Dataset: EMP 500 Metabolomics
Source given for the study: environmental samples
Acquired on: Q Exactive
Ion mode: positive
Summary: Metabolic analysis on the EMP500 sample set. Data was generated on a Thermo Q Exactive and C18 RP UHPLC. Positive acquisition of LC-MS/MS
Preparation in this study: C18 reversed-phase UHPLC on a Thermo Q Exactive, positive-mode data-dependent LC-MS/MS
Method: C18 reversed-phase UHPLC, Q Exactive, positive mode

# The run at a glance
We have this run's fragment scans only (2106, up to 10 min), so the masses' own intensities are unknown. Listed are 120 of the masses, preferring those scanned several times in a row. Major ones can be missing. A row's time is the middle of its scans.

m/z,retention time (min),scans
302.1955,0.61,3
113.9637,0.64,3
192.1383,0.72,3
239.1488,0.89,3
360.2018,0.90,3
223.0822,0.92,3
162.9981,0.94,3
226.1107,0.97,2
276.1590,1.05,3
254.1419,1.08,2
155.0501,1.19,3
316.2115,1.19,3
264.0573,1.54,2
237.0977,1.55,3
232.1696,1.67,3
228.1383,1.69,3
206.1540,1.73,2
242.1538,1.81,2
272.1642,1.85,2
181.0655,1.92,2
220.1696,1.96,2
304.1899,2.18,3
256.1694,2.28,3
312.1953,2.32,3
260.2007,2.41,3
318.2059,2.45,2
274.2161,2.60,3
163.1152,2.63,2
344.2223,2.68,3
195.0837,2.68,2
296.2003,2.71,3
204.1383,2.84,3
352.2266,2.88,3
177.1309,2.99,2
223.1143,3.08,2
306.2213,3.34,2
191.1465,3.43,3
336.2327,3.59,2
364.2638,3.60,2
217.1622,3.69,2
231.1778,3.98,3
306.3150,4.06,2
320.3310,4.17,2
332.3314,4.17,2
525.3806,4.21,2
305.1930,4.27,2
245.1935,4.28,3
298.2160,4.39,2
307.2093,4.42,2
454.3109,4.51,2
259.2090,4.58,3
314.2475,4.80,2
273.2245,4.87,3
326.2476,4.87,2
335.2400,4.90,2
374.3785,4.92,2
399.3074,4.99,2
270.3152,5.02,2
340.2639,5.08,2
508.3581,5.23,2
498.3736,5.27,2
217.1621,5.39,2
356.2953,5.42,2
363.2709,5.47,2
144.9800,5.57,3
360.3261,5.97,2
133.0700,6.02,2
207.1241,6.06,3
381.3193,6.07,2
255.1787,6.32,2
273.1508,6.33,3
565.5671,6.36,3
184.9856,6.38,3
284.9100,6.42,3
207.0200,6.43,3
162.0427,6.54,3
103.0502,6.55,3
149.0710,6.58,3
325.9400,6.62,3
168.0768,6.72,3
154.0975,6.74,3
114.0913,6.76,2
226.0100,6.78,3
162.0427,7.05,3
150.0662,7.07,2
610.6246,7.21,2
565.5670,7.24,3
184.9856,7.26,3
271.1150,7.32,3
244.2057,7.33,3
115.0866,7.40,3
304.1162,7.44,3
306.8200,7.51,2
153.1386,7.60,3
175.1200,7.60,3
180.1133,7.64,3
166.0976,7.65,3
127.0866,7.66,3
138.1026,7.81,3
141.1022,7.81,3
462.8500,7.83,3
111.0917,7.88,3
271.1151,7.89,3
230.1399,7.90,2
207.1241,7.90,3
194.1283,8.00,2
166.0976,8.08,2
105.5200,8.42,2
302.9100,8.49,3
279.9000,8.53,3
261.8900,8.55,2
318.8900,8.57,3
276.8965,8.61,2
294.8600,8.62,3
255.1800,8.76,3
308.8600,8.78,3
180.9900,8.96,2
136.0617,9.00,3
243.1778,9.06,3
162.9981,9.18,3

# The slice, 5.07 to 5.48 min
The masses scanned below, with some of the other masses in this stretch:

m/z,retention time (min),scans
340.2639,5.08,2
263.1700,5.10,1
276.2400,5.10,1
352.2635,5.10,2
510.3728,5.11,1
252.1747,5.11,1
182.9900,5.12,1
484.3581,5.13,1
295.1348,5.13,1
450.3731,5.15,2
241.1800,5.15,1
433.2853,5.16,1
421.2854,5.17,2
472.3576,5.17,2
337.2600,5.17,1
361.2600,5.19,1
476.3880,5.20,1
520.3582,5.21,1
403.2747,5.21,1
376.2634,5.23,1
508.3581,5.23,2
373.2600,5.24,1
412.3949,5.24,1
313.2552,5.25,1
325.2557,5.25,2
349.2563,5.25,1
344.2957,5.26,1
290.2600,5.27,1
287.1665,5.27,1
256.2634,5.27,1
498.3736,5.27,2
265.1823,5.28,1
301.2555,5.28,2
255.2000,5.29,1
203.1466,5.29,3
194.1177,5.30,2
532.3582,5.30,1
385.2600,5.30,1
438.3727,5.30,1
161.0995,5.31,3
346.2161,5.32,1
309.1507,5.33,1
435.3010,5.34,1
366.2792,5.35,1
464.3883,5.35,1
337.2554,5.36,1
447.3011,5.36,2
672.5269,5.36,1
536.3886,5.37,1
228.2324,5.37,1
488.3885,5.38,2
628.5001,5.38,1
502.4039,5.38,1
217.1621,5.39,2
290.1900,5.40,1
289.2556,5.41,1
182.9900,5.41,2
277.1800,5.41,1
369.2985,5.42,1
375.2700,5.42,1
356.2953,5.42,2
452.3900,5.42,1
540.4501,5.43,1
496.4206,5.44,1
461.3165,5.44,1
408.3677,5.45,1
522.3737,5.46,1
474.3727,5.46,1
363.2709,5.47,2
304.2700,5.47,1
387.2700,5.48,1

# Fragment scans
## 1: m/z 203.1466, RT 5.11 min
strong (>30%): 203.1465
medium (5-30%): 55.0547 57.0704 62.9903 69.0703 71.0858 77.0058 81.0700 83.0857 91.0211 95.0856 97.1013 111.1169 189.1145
Likely formula C11H22OS ([M+H]+, ion C11H23OS+).
Assigned peaks:
55.0547 = C4H7+
57.0704 = C4H9+
62.9903 = CH3OS+
69.0703 = C5H9+
71.0858 = C5H11+
77.0058 = C2H5OS+
81.0700 = C6H9+
83.0857 = C6H11+
91.0211 = C3H7OS+
95.0856 = C7H11+
97.1013 = C7H13+
111.1169 = C8H15+ (C3H8OS lost)
203.1465 = C11H23OS+ (precursor)

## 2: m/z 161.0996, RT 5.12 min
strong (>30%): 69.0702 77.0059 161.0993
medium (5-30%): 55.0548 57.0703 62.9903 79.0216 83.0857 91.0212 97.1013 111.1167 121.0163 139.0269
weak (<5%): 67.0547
Likely formula C8H16OS ([M+H]+, ion C8H17OS+).
Assigned peaks:
55.0548 = C4H7+
57.0703 = C4H9+
62.9903 = CH3OS+ (C7H14 lost)
67.0547 = C5H7+
69.0702 = C5H9+ (C3H8OS lost)
77.0059 = C2H5OS+ (C6H12 lost)
79.0216 = C2H7OS+ (C6H10 lost)
83.0857 = C6H11+ (C2H6OS lost)
91.0212 = C3H7OS+ (C5H10 lost)
97.1013 = C7H13+ (CH4OS lost)
111.1167 = C8H15+ (H2OS lost)
161.0993 = C8H17OS+ (precursor)
Candidates for C8H16OS [M+H]+, with the chance of each:
1-sulfinyloctane, CCCCCCCC=S=O 0.22
3-butyl-1-oxido-2,3,4,5-tetrahydrothiophen-1-ium, CCCCC1CC[S+]([O-])C1 0.04
2,4,6-trimethylthiane 1-oxide, CC1CC(C)S(=O)C(C)C1 0.04
something else 0.70

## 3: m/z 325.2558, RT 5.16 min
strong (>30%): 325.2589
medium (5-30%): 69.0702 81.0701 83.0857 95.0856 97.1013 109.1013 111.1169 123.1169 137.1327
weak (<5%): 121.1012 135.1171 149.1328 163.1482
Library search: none. Ranked ion formulas (unconfirmed): C20H37OS+, score 0.34. Fragments with one fitting formula: 163.1482 C12H19+, 149.1328 C11H17+, 137.1327 C10H17+, 135.1171 C10H15+, 123.1169 C9H15+, 121.1012 C9H13+, 111.1169 C8H15+, 109.1013 C8H13+, 97.1013 C7H13+, 95.0856 C7H11+, 83.0857 C6H11+, 81.0701 C6H9+, 69.0702 C5H9+.

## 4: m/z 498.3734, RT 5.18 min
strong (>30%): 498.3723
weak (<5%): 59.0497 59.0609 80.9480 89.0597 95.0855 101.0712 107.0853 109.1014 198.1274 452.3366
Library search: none. No formula scored well. Fragments with one fitting formula: 109.1014 C8H13+, 107.0853 C8H11+, 101.0712 C4H9N2O+, 95.0855 C7H11+, 89.0597 C4H9O2+, 59.0609 C2H7N2+, 59.0497 C3H7O+.

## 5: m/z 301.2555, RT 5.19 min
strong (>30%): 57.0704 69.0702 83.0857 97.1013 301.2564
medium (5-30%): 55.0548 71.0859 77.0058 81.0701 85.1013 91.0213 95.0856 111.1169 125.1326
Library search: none. Ranked ion formulas (unconfirmed): C18H37OS+, score 0.38. Fragments with one fitting formula: 125.1326 C9H17+, 111.1169 C8H15+, 97.1013 C7H13+, 95.0856 C7H11+, 85.1013 C6H13+, 83.0857 C6H11+, 81.0701 C6H9+, 71.0859 C5H11+, 69.0702 C5H9+, 57.0704 C4H9+, 55.0548 C4H7+.

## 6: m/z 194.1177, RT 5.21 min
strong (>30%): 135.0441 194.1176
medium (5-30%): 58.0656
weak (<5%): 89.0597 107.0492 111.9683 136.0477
Likely formula C11H16NO2 ([M]+, ion C11H16NO2+).
Assigned peaks:
58.0656 = C3H8N+
107.0492 = C7H7O+ (C4H9NO lost)
135.0441 = C8H7O2+ (C3H9N lost)
194.1176 = C11H16NO2+ (precursor)
Candidates for C11H16NO2 [M]+, with the chance of each:
(4-carboxyphenyl)methyl-trimethylazanium, C[N+](C)(C)Cc1ccc(C(=O)O)cc1 0.57
(3-carboxyphenyl)methyl-trimethylazanium, C[N+](C)(C)Cc1cccc(C(=O)O)c1 0.06
something else 0.37

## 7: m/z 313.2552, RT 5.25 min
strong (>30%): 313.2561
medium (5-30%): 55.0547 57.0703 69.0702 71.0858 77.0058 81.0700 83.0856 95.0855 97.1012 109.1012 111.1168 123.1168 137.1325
Ion formula probably C19H37OS+.
Assigned peaks:
55.0547 = C4H7+
57.0703 = C4H9+
69.0702 = C5H9+
71.0858 = C5H11+
77.0058 = C2H5OS+
81.0700 = C6H9+
83.0856 = C6H11+
95.0855 = C7H11+
97.1012 = C7H13+
109.1012 = C8H13+
111.1168 = C8H15+
123.1168 = C9H15+
137.1325 = C10H17+
313.2561 = C19H37OS+ (precursor)

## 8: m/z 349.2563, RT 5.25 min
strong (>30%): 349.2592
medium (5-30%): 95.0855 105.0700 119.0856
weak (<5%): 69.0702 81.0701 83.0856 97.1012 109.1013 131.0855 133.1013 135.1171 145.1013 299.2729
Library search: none. Ranked ion formulas (unconfirmed): C22H37OS+, score 0.87. Assuming C22H37OS+: fragment formulas: 299.2729 C22H35+, 145.1013 C11H13+, 135.1171 C10H15+, 133.1013 C10H13+, 131.0855 C10H11+, 119.0856 C9H11+, 109.1013 C8H13+, 105.0700 C8H9+, 97.1012 C7H13+, 95.0855 C7H11+, 83.0856 C6H11+, 81.0701 C6H9+, 69.0702 C5H9+.

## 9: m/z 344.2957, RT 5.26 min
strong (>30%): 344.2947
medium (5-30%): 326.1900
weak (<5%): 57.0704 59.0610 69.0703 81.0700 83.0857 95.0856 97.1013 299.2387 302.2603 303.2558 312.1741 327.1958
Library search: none. No formula scored well. Neutral losses: C2H7N to 299.2387. Fragments with one fitting formula: 97.1013 C7H13+, 95.0856 C7H11+, 83.0857 C6H11+, 81.0700 C6H9+, 69.0703 C5H9+, 59.0610 C2H7N2+, 57.0704 C4H9+.

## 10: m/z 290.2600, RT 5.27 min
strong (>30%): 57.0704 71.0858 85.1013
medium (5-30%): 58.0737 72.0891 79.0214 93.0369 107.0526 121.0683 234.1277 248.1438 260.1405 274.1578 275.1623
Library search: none. Ranked ion formulas (unconfirmed): C18H32N3+, score 0.12. Fragments with one fitting formula: 85.1013 C6H13+, 71.0858 C5H11+, 57.0704 C4H9+.

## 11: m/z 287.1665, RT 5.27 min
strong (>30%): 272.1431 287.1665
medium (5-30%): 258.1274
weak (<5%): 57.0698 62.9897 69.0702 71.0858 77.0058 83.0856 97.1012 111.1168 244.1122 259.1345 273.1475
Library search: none. No formula scored well. Neutral losses: C2H4 to 259.1345. Fragments with one fitting formula: 97.1012 C7H13+, 83.0856 C6H11+, 71.0858 C5H11+, 69.0702 C5H9+, 57.0698 C4H9+.

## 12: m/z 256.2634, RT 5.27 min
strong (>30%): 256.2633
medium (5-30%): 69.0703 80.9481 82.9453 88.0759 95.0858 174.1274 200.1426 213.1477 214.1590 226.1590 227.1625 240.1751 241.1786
Ion formula probably C16H34NO+.

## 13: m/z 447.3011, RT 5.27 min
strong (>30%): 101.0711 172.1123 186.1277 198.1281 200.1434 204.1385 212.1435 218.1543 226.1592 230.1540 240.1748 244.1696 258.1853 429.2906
Likely formula C29H38N2O2 ([M+H]+, ion C29H39N2O2+).
Assigned peaks:
101.0711 = C4H9N2O+
172.1123 = C12H14N+
186.1277 = C13H16N+
198.1281 = C14H16N+
200.1434 = C14H18N+
204.1385 = C13H18NO+
212.1435 = C15H18N+
218.1543 = C14H20NO+
226.1592 = C16H20N+
230.1540 = C15H20NO+
240.1748 = C17H22N+
244.1696 = C16H22NO+
258.1853 = C17H24NO+
429.2906 = C29H37N2O+ (H2O lost)

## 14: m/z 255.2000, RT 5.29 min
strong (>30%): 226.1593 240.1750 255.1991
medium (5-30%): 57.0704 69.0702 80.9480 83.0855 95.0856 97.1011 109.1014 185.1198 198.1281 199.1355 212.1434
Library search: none. No formula scored well.

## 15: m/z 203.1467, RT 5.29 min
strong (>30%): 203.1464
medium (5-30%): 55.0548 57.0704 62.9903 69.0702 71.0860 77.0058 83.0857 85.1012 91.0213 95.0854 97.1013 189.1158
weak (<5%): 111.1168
Likely formula C11H22OS ([M+H]+, ion C11H23OS+).
Assigned peaks:
55.0548 = C4H7+
57.0704 = C4H9+
62.9903 = CH3OS+
69.0702 = C5H9+
71.0860 = C5H11+
77.0058 = C2H5OS+
83.0857 = C6H11+
85.1012 = C6H13+
91.0213 = C3H7OS+
95.0854 = C7H11+
97.1013 = C7H13+
111.1168 = C8H15+ (C3H8OS lost)
203.1464 = C11H23OS+ (precursor)

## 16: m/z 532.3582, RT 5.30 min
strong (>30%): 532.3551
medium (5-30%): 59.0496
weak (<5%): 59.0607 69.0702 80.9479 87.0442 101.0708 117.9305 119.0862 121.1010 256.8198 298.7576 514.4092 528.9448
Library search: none. No formula scored well. Fragments with one fitting formula: 121.1010 C9H13+, 119.0862 C9H11+, 101.0708 C4H9N2O+, 87.0442 C4H7O2+, 69.0702 C5H9+, 59.0607 C2H7N2+, 59.0496 C3H7O+.

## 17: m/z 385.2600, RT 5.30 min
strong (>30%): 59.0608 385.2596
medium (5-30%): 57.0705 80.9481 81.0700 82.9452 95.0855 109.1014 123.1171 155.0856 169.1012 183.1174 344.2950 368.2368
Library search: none. No formula scored well. Fragments with one fitting formula: 169.1012 C13H13+, 155.0856 C12H11+, 123.1171 C9H15+, 109.1014 C8H13+, 95.0855 C7H11+, 81.0700 C6H9+, 59.0608 C2H7N2+, 57.0705 C4H9+.

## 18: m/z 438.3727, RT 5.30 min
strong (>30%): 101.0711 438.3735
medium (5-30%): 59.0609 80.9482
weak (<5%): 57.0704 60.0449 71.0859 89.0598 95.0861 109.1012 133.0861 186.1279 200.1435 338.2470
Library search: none. No formula scored well. Fragments with one fitting formula: 101.0711 C4H9N2O+, 95.0861 C7H11+, 89.0598 C4H9O2+, 71.0859 C5H11+, 60.0449 C2H6NO+, 59.0609 C2H7N2+.

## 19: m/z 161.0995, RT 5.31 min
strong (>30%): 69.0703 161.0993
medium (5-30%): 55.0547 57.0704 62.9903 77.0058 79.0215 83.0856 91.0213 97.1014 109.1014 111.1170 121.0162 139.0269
Likely formula C8H16OS ([M+H]+, ion C8H17OS+).
Assigned peaks:
55.0547 = C4H7+
57.0704 = C4H9+
62.9903 = CH3OS+ (C7H14 lost)
69.0703 = C5H9+ (C3H8OS lost)
77.0058 = C2H5OS+ (C6H12 lost)
79.0215 = C2H7OS+ (C6H10 lost)
83.0856 = C6H11+ (C2H6OS lost)
91.0213 = C3H7OS+ (C5H10 lost)
97.1014 = C7H13+ (CH4OS lost)
109.1014 = C8H13+
111.1170 = C8H15+ (H2OS lost)
161.0993 = C8H17OS+ (precursor)
Candidates for C8H16OS [M+H]+, with the chance of each:
1-sulfinyloctane, CCCCCCCC=S=O 0.22
3-butyl-1-oxido-2,3,4,5-tetrahydrothiophen-1-ium, CCCCC1CC[S+]([O-])C1 0.04
2,4,6-trimethylthiane 1-oxide, CC1CC(C)S(=O)C(C)C1 0.04
something else 0.70

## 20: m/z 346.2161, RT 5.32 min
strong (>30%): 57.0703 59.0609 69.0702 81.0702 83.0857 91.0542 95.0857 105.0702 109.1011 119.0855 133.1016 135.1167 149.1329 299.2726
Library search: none. Ranked ion formulas (unconfirmed): C16H32N3O3S+, score 0.32. Fragments with one fitting formula: 149.1329 C11H17+, 135.1167 C10H15+, 133.1016 C10H13+, 119.0855 C9H11+, 109.1011 C8H13+, 105.0702 C8H9+, 95.0857 C7H11+, 91.0542 C7H7+, 83.0857 C6H11+, 81.0702 C6H9+, 69.0702 C5H9+, 59.0609 C2H7N2+, 57.0703 C4H9+. Commonly read as 91.0542 (benzyl or tropylium), though other structures fit.

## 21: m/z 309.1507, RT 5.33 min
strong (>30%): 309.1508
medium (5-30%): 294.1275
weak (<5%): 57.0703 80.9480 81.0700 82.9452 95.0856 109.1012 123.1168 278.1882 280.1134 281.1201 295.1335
Ion formula probably C20H21O3+. May be an in-source fragment.

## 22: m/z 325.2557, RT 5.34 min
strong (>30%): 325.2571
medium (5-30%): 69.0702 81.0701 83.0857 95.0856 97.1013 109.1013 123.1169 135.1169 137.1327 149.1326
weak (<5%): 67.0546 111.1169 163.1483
Ion formula probably C20H37OS+.
Assigned peaks:
67.0546 = C5H7+
69.0702 = C5H9+
81.0701 = C6H9+
83.0857 = C6H11+
95.0856 = C7H11+
97.1013 = C7H13+
109.1013 = C8H13+
111.1169 = C8H15+
123.1169 = C9H15+
135.1169 = C10H15+
137.1327 = C10H17+
149.1326 = C11H17+
163.1483 = C12H19+
325.2571 = C20H37OS+ (precursor)

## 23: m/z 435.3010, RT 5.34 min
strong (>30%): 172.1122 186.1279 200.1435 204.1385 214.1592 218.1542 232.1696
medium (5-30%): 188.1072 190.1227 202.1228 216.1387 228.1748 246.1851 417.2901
Ion formula probably C28H39N2O2+.
Assigned peaks:
172.1122 = C12H14N+
186.1279 = C13H16N+
188.1072 = C12H14NO+
190.1227 = C12H16NO+
200.1435 = C14H18N+
202.1228 = C13H16NO+
204.1385 = C13H18NO+
214.1592 = C15H20N+
216.1387 = C14H18NO+
218.1542 = C14H20NO+
228.1748 = C16H22N+
232.1696 = C15H22NO+
246.1851 = C16H24NO+
417.2901 = C28H37N2O+ (H2O lost)

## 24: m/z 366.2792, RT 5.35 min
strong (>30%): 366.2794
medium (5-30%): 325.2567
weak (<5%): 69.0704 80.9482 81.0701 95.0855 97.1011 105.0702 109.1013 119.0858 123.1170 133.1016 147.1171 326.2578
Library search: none. No formula scored well. Fragments with one fitting formula: 147.1171 C11H15+, 133.1016 C10H13+, 123.1170 C9H15+, 119.0858 C9H11+, 109.1013 C8H13+, 105.0702 C8H9+, 97.1011 C7H13+, 95.0855 C7H11+, 81.0701 C6H9+, 69.0704 C5H9+.

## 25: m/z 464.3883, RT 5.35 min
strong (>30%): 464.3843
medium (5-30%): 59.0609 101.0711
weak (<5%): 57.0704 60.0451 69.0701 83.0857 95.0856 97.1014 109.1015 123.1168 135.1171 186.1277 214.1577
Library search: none. No formula scored well. Fragments with one fitting formula: 123.1168 C9H15+, 109.1015 C8H13+, 101.0711 C4H9N2O+, 97.1014 C7H13+, 95.0856 C7H11+, 83.0857 C6H11+, 69.0701 C5H9+, 60.0451 C2H6NO+, 59.0609 C2H7N2+, 57.0704 C4H9+.

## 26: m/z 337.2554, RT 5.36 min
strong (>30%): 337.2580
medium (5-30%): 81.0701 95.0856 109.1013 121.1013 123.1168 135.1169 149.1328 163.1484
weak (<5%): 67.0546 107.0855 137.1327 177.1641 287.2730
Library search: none. Ranked ion formulas (unconfirmed): C21H37OS+, score 0.79. Assuming C21H37OS+: assigned product ions: 287.2730 C21H35+, 177.1641 C13H21+, 163.1484 C12H19+, 149.1328 C11H17+, 137.1327 C10H17+, 135.1169 C10H15+, 123.1168 C9H15+, 121.1013 C9H13+, 109.1013 C8H13+, 107.0855 C8H11+, 95.0856 C7H11+, 81.0701 C6H9+, 67.0546 C5H7+.

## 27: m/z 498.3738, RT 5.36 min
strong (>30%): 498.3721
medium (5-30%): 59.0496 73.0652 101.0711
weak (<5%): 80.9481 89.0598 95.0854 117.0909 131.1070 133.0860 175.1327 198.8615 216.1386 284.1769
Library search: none. No formula scored well. Fragments with one fitting formula: 131.1070 C7H15O2+, 101.0711 C4H9N2O+, 95.0854 C7H11+, 89.0598 C4H9O2+, 73.0652 C4H9O+, 59.0496 C3H7O+. Commonly read as 89.0598 (polyethylene glycol unit), though other structures fit.

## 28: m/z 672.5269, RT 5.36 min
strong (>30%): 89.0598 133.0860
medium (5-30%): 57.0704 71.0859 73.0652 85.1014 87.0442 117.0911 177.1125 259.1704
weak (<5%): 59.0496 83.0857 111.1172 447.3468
Tentatively CCCCCCCCCCCCCCOCCOCCOCCOCCOCCOCCOCCOCCOCCOCCO or a related isomer (C34H70O11, [M+NH4]+). Likely class: Organooxygen compounds.
Assigned peaks:
57.0704 = C4H9+
71.0859 = C5H11+
73.0652 = C4H9O+
85.1014 = C6H13+
87.0442 = C4H7O2+
89.0598 = C4H9O2+
117.0911 = C6H13O2+
133.0860 = C6H13O3+
177.1125 = C8H17O4+
259.1704 = C17H23O2+

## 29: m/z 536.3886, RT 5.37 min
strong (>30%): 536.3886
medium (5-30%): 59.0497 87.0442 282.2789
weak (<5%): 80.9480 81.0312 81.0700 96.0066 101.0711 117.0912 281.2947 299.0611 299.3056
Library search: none. No formula scored well. Fragments with one fitting formula: 117.0912 C6H13O2+, 101.0711 C4H9N2O+, 87.0442 C4H7O2+, 81.0700 C6H9+, 59.0497 C3H7O+.

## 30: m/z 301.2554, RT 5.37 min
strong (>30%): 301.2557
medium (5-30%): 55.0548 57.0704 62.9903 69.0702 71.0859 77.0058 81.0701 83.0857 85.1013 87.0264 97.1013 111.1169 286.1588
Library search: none. Ranked ion formulas (unconfirmed): C18H37OS+, score 0.26. Fragments with one fitting formula: 111.1169 C8H15+, 97.1013 C7H13+, 85.1013 C6H13+, 83.0857 C6H11+, 81.0701 C6H9+, 71.0859 C5H11+, 69.0702 C5H9+, 57.0704 C4H9+, 55.0548 C4H7+.

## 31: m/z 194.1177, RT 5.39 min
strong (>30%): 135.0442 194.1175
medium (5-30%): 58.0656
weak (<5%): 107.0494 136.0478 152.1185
Likely formula C11H16NO2 ([M]+, ion C11H16NO2+).
Assigned peaks:
58.0656 = C3H8N+
107.0494 = C7H7O+ (C4H9NO lost)
135.0442 = C8H7O2+ (C3H9N lost)
194.1175 = C11H16NO2+ (precursor)
Candidates for C11H16NO2 [M]+, with the chance of each:
(4-carboxyphenyl)methyl-trimethylazanium, C[N+](C)(C)Cc1ccc(C(=O)O)cc1 0.57
(3-carboxyphenyl)methyl-trimethylazanium, C[N+](C)(C)Cc1cccc(C(=O)O)c1 0.06
something else 0.37

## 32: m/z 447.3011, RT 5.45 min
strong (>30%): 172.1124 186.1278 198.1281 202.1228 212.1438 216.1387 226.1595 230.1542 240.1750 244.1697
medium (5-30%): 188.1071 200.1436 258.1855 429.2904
Likely formula C29H38N2O2 ([M+H]+, ion C29H39N2O2+).
Assigned peaks:
172.1124 = C12H14N+
186.1278 = C13H16N+
188.1071 = C12H14NO+
198.1281 = C14H16N+
200.1436 = C14H18N+
202.1228 = C13H16NO+
212.1438 = C15H18N+
216.1387 = C14H18NO+
226.1595 = C16H20N+
230.1542 = C15H20NO+
240.1750 = C17H22N+
244.1697 = C16H22NO+
258.1855 = C17H24NO+
429.2904 = C29H37N2O+ (H2O lost)

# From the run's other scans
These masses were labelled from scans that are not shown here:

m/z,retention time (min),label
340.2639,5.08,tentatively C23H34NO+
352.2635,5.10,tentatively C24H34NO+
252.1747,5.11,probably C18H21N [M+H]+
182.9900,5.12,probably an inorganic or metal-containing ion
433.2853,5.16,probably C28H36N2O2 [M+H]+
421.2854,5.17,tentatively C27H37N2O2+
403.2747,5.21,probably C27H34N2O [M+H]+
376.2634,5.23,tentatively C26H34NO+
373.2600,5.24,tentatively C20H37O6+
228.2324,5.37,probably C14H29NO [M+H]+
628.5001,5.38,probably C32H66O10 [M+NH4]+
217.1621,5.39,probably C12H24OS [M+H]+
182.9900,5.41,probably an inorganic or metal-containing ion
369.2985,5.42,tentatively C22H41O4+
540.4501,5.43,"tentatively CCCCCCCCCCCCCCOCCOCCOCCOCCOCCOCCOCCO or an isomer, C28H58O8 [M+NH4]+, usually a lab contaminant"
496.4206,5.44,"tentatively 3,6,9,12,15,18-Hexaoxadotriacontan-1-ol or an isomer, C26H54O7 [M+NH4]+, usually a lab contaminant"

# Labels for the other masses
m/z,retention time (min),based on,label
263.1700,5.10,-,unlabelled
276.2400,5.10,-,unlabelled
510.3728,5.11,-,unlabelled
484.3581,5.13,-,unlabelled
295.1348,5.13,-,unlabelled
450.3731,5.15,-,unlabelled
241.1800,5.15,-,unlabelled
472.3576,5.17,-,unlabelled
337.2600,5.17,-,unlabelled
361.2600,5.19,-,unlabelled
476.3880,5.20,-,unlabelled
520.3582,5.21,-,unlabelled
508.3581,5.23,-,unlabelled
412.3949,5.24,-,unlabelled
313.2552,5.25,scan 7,tentatively C19H37OS+
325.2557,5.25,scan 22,tentatively C20H37OS+
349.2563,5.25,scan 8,unlabelled
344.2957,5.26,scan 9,unlabelled
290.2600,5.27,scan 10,unlabelled
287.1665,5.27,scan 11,unlabelled
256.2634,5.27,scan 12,tentatively C16H34NO+
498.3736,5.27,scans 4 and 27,unlabelled
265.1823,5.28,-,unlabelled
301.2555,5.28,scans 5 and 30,unlabelled
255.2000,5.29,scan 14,unlabelled
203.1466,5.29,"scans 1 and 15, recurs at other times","probably C11H22OS [M+H]+ (perhaps background, or a peak's tail)"
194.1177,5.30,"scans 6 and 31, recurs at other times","probably C11H16NO2 [M]+ (perhaps background, or a peak's tail)"
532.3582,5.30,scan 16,unlabelled
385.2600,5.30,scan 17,unlabelled
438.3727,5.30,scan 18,unlabelled
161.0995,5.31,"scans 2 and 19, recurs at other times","probably C8H16OS [M+H]+ (perhaps background, or a peak's tail)"
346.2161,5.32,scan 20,unlabelled
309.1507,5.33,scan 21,tentatively C20H21O3+
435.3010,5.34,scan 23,tentatively C28H39N2O2+
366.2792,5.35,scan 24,unlabelled
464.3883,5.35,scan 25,unlabelled
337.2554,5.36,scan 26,unlabelled
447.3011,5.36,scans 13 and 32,probably C29H38N2O2 [M+H]+
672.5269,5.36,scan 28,"tentatively CCCCCCCCCCCCCCOCCOCCOCCOCCOCCOCCOCCOCCOCCOCCO or an isomer, C34H70O11 [M+NH4]+, usually a lab contaminant"
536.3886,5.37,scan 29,unlabelled
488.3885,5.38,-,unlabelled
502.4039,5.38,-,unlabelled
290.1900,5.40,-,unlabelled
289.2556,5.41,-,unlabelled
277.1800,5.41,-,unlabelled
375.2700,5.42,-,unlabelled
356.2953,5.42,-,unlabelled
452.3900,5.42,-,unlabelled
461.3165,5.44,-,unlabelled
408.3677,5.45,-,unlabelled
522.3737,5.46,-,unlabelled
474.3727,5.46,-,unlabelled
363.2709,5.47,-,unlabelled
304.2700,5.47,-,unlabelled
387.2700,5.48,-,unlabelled